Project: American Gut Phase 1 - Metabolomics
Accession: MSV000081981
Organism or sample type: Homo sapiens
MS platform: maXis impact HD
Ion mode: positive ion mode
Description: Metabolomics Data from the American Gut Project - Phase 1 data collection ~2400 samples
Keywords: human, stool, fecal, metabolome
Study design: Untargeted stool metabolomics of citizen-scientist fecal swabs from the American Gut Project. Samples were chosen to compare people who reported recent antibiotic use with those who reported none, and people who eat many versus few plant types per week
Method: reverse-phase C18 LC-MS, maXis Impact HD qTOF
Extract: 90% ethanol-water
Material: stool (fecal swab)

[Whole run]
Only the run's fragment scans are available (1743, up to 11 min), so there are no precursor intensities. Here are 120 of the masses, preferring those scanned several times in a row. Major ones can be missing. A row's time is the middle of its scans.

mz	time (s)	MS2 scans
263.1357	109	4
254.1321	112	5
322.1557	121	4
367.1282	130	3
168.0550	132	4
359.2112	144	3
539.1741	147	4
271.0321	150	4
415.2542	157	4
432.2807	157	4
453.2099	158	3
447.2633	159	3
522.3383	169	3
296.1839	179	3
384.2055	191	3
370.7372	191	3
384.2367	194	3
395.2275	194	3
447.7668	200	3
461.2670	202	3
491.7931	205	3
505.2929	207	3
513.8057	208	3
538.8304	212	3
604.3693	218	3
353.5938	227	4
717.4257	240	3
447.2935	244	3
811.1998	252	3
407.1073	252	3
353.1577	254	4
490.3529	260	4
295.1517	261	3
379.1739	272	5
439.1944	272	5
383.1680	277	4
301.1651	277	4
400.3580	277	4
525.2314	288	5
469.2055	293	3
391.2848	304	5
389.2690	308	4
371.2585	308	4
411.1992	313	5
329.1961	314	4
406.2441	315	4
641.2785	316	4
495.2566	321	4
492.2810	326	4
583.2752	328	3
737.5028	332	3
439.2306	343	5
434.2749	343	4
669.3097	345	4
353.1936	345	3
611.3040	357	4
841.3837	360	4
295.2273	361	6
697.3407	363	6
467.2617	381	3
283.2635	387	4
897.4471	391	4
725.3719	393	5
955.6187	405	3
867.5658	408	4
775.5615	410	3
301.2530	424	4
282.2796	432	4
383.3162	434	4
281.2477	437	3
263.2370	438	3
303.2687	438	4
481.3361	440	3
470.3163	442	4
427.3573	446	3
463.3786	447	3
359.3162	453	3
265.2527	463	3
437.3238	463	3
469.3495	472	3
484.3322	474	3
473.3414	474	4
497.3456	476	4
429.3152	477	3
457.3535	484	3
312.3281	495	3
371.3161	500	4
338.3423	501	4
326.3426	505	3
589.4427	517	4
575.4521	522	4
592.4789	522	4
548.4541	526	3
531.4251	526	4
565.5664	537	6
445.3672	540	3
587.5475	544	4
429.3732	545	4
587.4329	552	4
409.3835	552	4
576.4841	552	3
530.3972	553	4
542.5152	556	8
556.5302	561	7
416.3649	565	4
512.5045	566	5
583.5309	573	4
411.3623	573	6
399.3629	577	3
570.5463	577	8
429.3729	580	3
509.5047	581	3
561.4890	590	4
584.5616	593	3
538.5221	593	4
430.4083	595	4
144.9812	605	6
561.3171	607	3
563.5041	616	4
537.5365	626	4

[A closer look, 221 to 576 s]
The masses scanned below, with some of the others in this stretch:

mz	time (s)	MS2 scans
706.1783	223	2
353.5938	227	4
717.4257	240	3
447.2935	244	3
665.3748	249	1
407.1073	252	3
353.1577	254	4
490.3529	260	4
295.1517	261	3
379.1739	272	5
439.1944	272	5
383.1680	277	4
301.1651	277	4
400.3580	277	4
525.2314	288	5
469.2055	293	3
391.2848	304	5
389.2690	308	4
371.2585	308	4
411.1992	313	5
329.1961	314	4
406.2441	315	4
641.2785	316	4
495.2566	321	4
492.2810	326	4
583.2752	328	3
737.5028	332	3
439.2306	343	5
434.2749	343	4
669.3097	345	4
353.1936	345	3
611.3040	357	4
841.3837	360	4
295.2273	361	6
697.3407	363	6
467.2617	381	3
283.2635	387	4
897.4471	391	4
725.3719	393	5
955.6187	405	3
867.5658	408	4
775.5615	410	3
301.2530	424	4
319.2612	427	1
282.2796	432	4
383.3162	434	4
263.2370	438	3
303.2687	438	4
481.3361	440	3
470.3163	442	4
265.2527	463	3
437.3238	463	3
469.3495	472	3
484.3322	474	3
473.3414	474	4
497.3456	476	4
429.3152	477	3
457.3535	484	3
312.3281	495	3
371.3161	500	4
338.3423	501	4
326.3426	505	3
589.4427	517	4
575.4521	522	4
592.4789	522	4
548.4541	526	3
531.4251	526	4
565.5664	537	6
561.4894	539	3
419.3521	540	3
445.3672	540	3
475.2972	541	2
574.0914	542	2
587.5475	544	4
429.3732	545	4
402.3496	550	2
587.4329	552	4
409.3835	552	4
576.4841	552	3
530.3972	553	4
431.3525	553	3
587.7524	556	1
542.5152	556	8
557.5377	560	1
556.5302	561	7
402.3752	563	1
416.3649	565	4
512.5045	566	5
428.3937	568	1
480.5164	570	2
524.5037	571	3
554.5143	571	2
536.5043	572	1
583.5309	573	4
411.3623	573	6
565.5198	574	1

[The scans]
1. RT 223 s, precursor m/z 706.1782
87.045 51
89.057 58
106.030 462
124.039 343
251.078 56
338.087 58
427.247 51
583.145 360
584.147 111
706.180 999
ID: Fragments with one fitting formula: 87.045 C4H7O2+. No formula scored well. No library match.

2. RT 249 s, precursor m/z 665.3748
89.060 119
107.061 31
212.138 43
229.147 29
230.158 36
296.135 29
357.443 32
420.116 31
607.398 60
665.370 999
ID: Ion formula probably C30H58NaO14+. Another ion of the same compound would help confirm this.

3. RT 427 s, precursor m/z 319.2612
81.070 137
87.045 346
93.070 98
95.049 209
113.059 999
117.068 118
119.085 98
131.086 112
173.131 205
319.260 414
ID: Ion formula C21H35O2+; adduct and structure open. This scan alone may not settle the call.
Chance of each structure for C21H34O2 [M+H]+: 3alpha-hydroxy-5alpha-pregnan-20-one, CC(=O)C1CCC2C3CCC4CC(O)CCC4(C)C3CCC12C: 0.42 | something else: 0.58
Annotated peaks: 319.260: C21H35O2+ precursor | 131.086: C10H11+ (C11H24O2 lost) | 119.085: C9H11+ | 113.059: C6H9O2+ | 95.049: C6H7O+ | 93.070: C7H9+ | 87.045: C4H7O2+ | 81.070: C6H9+

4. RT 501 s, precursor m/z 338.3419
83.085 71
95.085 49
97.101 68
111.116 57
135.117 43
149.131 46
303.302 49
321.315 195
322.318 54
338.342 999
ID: C22H44NO+; most likely C22H43NO as [M+H]+. No structure assigned.
Annotated peaks: 338.342: C22H44NO+ precursor | 321.315: C22H41O+ (NH3 lost) | 303.302: C22H39+ (H2O + NH3 lost) | 149.131: C11H17+ | 135.117: C10H15+ | 111.116: C8H15+ | 97.101: C7H13+ | 95.085: C7H11+ | 83.085: C6H11+

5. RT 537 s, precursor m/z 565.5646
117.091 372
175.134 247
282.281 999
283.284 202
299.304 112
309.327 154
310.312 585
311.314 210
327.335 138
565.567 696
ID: Ion formula C36H73N2O2+; adduct and structure open. This scan alone may not settle the call.

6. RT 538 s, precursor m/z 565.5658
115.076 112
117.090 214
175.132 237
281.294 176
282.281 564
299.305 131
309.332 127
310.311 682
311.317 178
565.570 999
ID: Likely N-[2-(hexadecanoylamino)ethyl]octadecanamide, CCCCCCCCCCCCCCCCCC(=O)NCCNC(=O)CCCCCCCCCCCCCCC or a close isomer (C36H72N2O2, [M+H]+).

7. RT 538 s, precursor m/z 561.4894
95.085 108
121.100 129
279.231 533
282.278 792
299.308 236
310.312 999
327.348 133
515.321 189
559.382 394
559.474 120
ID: Ion formula probably C36H65O4+. This scan alone may not settle the call. Much of the strong signal is not assigned to this ion.

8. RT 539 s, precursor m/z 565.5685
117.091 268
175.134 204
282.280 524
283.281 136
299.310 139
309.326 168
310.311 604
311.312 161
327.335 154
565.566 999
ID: Likely N-[2-(hexadecanoylamino)ethyl]octadecanamide, CCCCCCCCCCCCCCCCCC(=O)NCCNC(=O)CCCCCCCCCCCCCCC or a close isomer (C36H72N2O2, [M+H]+).
Annotated peaks: 565.566: C36H73N2O2+ precursor | 327.335: C20H43N2O+ | 310.311: C20H40NO+ | 309.326: C20H41N2+ | 282.280: C18H36NO+ | 175.134: C12H17N+• | 117.091: C6H13O2+

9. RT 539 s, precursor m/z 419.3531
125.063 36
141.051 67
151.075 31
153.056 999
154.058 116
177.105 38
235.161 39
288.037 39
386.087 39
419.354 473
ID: Ion formula C27H47O3+; adduct and structure open. This scan alone may not settle the call. Much of the strong signal is not assigned to this ion.

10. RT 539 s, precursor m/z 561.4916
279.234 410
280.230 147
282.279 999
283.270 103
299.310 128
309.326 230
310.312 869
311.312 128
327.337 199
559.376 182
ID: Ion formula probably C36H65O4+. This scan alone may not settle the call. Much of the strong signal is not assigned to this ion.

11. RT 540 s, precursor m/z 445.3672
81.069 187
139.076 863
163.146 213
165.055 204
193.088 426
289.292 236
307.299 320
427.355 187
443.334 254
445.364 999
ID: Precursor loses H2O to 427.355. Fragments with one fitting formula: 81.069 C6H9+. No formula scored well. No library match.

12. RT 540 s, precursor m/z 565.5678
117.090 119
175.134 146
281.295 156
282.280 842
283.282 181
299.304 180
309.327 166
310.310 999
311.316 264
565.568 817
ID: Likely N-[2-(hexadecanoylamino)ethyl]octadecanamide, CCCCCCCCCCCCCCCCCC(=O)NCCNC(=O)CCCCCCCCCCCCCCC or a close isomer (C36H72N2O2, [M+H]+).
Annotated peaks: 565.568: C36H73N2O2+ precursor | 310.310: C20H40NO+ | 309.327: C20H41N2+ | 299.304: C18H39N2O+ | 282.280: C18H36NO+ | 281.295: C18H37N2+ | 117.090: C6H13O2+

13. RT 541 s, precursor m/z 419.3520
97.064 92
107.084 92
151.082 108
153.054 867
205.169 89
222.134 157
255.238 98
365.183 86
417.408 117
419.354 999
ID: Ion formula probably C27H47O3+.
Chance of each structure for C27H46O3 [M+H]+: methyl 4-nonadecoxybenzoate, CCCCCCCCCCCCCCCCCCCOc1ccc(C(=O)OC)cc1: 0.08 | COc1c(O)cc(O)cc1CCC(C)CCCC(C)CCCC(C)CCC=C(C)C: 0.04 | COc1c(O)cc(O)cc1C=CC(C)CCCC(C)CCCC(C)CCCC(C)C: 0.03 | something else: 0.85
Annotated peaks: 419.354: C27H47O3+ precursor | 153.054: C8H9O3+ | 97.064: C6H9O+

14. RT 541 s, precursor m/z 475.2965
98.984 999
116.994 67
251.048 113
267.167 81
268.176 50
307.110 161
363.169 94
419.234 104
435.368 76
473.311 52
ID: Ion formula probably C28H44O4P+. This scan alone may not settle the call.
Annotated peaks: 419.234: C24H36O4P+ (C4H8 lost) | 307.110: C16H20O4P+ (C12H24 lost) | 98.984: H4O4P+

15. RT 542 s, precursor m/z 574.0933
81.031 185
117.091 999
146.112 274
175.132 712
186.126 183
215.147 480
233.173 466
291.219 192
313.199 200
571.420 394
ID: Fragments with one fitting formula: 117.091 C6H13O2+. No formula scored well. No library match.

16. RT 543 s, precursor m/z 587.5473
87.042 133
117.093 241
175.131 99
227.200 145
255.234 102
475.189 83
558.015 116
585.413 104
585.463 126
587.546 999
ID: Ion formula probably C36H72N2NaO2+. Another ion of the same compound would help confirm this.

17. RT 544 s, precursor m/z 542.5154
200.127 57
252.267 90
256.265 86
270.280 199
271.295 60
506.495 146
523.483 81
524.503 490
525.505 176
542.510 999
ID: C33H68NO4+; most likely C33H67NO4 as [M+H]+. No structure assigned.
Annotated peaks: 542.510: C33H68NO4+ precursor | 524.503: C33H66NO3+ (H2O lost) | 506.495: C33H64NO2+ (2 H2O lost) | 270.280: C17H36NO+ | 252.267: C17H34N+ | 200.127: C10H18NO3+

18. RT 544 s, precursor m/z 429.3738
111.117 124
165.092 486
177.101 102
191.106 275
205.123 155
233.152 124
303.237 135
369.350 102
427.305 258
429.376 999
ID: Fragments with one fitting formula: 165.092 C10H13O2+, 111.117 C8H15+. No formula scored well. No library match.

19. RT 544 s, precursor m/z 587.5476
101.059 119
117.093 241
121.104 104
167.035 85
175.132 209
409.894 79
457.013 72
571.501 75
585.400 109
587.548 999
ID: Ion formula probably C36H72N2NaO2+. Another ion of the same compound would help confirm this.

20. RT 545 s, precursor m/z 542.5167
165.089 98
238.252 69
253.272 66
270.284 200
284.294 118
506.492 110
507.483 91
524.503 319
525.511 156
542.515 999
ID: Ion formula probably C33H68NO4+.

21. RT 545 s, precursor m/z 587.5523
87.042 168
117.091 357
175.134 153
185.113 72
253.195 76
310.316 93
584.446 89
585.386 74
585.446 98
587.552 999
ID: Ion formula probably C36H72N2NaO2+. Another ion of the same compound would help confirm this.

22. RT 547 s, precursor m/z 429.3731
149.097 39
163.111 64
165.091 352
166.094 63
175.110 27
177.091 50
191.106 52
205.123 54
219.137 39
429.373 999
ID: C29H49O2+; most likely C29H48O2 as [M+H]+. No structure assigned.
Annotated peaks: 429.373: C29H49O2+ precursor | 219.137: C14H19O2+ | 191.106: C12H15O2+ | 177.091: C11H13O2+ | 165.091: C10H13O2+ | 163.111: C11H15O+ | 149.097: C10H13O+

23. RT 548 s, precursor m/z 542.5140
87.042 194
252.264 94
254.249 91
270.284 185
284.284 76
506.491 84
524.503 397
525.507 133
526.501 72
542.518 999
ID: Precursor loses H2O to 524.503, 2 H2O to 506.491. No formula scored well. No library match.

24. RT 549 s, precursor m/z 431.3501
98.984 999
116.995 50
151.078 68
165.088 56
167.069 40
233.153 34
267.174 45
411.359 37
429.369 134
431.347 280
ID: Ion formula probably C28H47O3+. This scan alone may not settle the call. Much of the strong signal is not assigned to this ion.

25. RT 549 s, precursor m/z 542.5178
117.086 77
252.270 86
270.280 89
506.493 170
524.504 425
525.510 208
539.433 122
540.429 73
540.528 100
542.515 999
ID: C33H68NO4+; most likely C33H67NO4 as [M+H]+. No structure assigned. This scan alone may not settle the call.
Annotated peaks: 542.515: C33H68NO4+ precursor | 524.504: C33H66NO3+ (H2O lost) | 506.493: C33H64NO2+ (2 H2O lost) | 270.280: C17H36NO+

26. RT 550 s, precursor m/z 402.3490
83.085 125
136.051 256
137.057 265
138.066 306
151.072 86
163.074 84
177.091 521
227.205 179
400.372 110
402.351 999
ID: Fragments with one fitting formula: 138.066 C6H8N3O+, 83.085 C6H11+. No formula scored well. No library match.

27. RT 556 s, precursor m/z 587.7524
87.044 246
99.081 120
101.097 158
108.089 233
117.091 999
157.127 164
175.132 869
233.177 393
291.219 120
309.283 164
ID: Fragments with one fitting formula: 117.091 C6H13O2+, 101.097 C6H13O+, 99.081 C6H11O+, 87.044 C4H7O2+. No formula scored well. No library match.

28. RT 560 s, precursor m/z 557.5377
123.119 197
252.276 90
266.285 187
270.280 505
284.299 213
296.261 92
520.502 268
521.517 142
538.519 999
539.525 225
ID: Precursor loses 2 H2O to 521.517. Tentative formulas, best first: C37H69N2O+, score 0.27. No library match.

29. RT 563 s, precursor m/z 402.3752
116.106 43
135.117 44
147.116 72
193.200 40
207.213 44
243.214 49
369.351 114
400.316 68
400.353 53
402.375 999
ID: Ion formula probably C27H48NO+. This scan alone may not settle the call.

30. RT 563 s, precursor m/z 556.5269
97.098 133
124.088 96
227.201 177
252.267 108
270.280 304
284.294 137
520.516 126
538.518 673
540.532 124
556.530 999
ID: Ion formula probably C34H70NO4+.
Annotated peaks: 556.530: C34H70NO4+ precursor | 538.518: C34H68NO3+ (H2O lost) | 284.294: C18H38NO+ | 270.280: C17H36NO+ | 252.267: C17H34N+ | 227.201: C14H27O2+

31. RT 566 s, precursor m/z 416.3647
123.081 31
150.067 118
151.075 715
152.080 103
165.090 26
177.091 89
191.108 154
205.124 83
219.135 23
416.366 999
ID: Tentative formulas, best first: C24H51NO2P+, score 0.09. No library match.

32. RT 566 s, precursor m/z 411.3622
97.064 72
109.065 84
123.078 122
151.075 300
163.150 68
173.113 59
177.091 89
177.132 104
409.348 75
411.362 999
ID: Ion formula probably C29H47O+. This scan alone may not settle the call.

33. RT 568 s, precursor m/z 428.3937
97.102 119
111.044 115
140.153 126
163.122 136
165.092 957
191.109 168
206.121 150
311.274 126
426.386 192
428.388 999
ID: Fragments with one fitting formula: 163.122 C10H15N2+, 97.102 C7H13+. No formula scored well. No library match.

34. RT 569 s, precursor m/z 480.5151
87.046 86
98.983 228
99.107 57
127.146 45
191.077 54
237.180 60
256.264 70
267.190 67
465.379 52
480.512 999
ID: Ion formula probably C32H66NO+. This scan alone may not settle the call.

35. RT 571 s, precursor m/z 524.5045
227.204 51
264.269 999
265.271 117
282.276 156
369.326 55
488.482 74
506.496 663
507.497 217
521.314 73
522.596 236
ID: C33H66NO3+; most likely C33H65NO3 as [M+H]+. No structure assigned.

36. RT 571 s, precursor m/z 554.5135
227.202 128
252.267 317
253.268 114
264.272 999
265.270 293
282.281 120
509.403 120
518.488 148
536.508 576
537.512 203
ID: Ion formula C34H68NO4+; adduct and structure open. This scan alone may not settle the call.

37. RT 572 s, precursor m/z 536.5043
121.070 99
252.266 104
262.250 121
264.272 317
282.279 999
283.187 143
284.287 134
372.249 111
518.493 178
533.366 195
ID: C34H66NO3+; most likely C34H65NO3 as [M+H]+. No structure assigned. Class: Sphingolipids.
Annotated peaks: 518.493: C34H64NO2+ (H2O lost) | 282.279: C18H36NO+

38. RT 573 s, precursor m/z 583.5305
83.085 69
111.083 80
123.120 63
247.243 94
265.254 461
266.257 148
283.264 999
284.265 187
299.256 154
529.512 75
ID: Ion formula C36H71O5+; adduct and structure open. This scan alone may not settle the call.
Chance of each structure for C36H70O5 [M+H]+: 12-(12-hydroxyoctadecanoyloxy)octadecanoic acid, CCCCCCC(O)CCCCCCCCCCC(=O)OC(CCCCCC)CCCCCCCCCCC(=O)O: 0.07 | 12-(7-hydroxyoctadecanoyloxy)octadecanoic acid, CCCCCCCCCCCC(O)CCCCCC(=O)OC(CCCCCC)CCCCCCCCCCC(=O)O: 0.03 | something else: 0.90
Annotated peaks: 299.256: C18H35O3+ | 283.264: C18H35O2+ | 83.085: C6H11+

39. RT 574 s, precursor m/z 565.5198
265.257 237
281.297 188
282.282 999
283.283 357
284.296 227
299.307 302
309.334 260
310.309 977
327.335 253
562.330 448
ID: Ion formula C36H69O4+; adduct and structure open. This scan alone may not settle the call. Much of the strong signal is not assigned to this ion.

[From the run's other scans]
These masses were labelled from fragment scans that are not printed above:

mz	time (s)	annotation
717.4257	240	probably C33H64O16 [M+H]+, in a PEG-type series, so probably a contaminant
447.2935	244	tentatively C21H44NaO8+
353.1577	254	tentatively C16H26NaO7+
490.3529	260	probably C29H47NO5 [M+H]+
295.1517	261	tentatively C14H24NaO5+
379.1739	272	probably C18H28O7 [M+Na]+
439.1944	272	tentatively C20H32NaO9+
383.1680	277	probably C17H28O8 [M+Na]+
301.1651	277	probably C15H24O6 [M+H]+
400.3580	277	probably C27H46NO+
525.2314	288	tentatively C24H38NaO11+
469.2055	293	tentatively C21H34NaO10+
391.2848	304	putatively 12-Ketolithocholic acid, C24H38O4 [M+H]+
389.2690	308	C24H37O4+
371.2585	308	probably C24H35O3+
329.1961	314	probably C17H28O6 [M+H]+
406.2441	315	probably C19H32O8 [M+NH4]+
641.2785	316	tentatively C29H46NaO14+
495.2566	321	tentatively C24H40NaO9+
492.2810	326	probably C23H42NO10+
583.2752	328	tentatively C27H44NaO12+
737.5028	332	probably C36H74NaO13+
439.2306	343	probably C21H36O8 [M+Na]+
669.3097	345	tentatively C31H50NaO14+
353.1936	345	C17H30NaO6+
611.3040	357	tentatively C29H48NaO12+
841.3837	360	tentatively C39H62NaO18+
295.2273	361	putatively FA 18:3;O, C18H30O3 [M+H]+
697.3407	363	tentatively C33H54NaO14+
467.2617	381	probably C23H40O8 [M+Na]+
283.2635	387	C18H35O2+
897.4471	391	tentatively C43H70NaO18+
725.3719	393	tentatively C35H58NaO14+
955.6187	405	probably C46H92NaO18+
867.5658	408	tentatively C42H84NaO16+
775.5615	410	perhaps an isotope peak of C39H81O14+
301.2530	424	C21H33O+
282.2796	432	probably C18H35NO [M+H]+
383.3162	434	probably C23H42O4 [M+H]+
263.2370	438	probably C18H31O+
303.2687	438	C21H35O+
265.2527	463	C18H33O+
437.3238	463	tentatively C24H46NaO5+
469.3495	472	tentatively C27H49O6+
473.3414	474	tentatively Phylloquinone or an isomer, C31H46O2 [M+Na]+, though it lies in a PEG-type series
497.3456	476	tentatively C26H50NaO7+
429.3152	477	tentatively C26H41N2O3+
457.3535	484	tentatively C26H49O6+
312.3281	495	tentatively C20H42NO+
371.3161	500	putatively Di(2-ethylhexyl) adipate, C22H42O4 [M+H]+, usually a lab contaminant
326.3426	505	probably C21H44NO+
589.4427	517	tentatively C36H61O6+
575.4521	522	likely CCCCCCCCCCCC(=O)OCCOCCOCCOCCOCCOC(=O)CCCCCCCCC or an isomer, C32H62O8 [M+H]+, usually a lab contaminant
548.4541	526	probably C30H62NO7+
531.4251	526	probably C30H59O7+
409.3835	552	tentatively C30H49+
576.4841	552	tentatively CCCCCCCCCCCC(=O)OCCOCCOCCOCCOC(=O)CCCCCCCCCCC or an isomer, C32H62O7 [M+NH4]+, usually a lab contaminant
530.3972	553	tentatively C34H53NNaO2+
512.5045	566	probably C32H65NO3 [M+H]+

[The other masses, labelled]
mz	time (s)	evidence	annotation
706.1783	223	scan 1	unknown
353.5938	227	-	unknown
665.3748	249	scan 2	tentatively C30H58NaO14+
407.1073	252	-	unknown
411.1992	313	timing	probably [M+Na]+ of the molecule that gives 406.2441 (C19H32O8)
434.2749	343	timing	probably [M+NH4]+ of the molecule that gives 439.2306 (C21H36O8)
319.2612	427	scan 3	probably C21H35O2+
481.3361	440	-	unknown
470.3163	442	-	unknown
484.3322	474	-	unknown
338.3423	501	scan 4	probably C22H43NO [M+H]+
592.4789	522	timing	probably [M+NH4]+ of the molecule that gives 575.4521 (C32H62O8), usually a lab contaminant
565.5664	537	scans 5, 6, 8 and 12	likely N-[2-(hexadecanoylamino)ethyl]octadecanamide or an isomer, C36H72N2O2 [M+H]+, usually a lab contaminant
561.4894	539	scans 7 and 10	tentatively C36H65O4+ (the spectrum may be mixed)
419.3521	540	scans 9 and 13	probably C27H47O3+ (the spectrum may be mixed)
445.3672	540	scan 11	unknown
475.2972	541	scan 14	tentatively C28H44O4P+
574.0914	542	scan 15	unknown
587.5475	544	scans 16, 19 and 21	tentatively C36H72N2NaO2+
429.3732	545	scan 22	probably C29H48O2 [M+H]+
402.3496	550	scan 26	unknown
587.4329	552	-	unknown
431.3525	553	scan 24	tentatively C28H47O3+ (the spectrum may be mixed)
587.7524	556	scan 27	unknown
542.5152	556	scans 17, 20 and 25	probably C33H67NO4 [M+H]+
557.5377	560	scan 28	unknown
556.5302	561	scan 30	tentatively C34H70NO4+
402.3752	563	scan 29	tentatively C27H48NO+
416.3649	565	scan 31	unknown
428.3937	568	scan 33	unknown
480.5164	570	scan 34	tentatively C32H66NO+
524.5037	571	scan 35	probably C33H65NO3 [M+H]+
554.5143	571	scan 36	probably C34H68NO4+
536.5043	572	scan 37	probably C34H65NO3 [M+H]+
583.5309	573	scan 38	probably C36H71O5+
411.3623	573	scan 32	tentatively C29H47O+
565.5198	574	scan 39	probably C36H69O4+ (the spectrum may be mixed)

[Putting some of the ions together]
- At 315 s, 2 masses probably come from one molecule, C19H32O8: 406.2441 [M+NH4]+ and 411.1992 [M+Na]+.
- At 343 s, 2 masses probably come from one molecule, C21H36O8: 439.2306 [M+Na]+ and 434.2749 [M+NH4]+.
- At 522 s, 2 masses probably come from one molecule, likely CCCCCCCCCCCC(=O)OCCOCCOCCOCCOCCOC(=O)CCCCCCCCC or an isomer (C32H62O8), usually a lab contaminant: 575.4521 [M+H]+ and 592.4789 [M+NH4]+.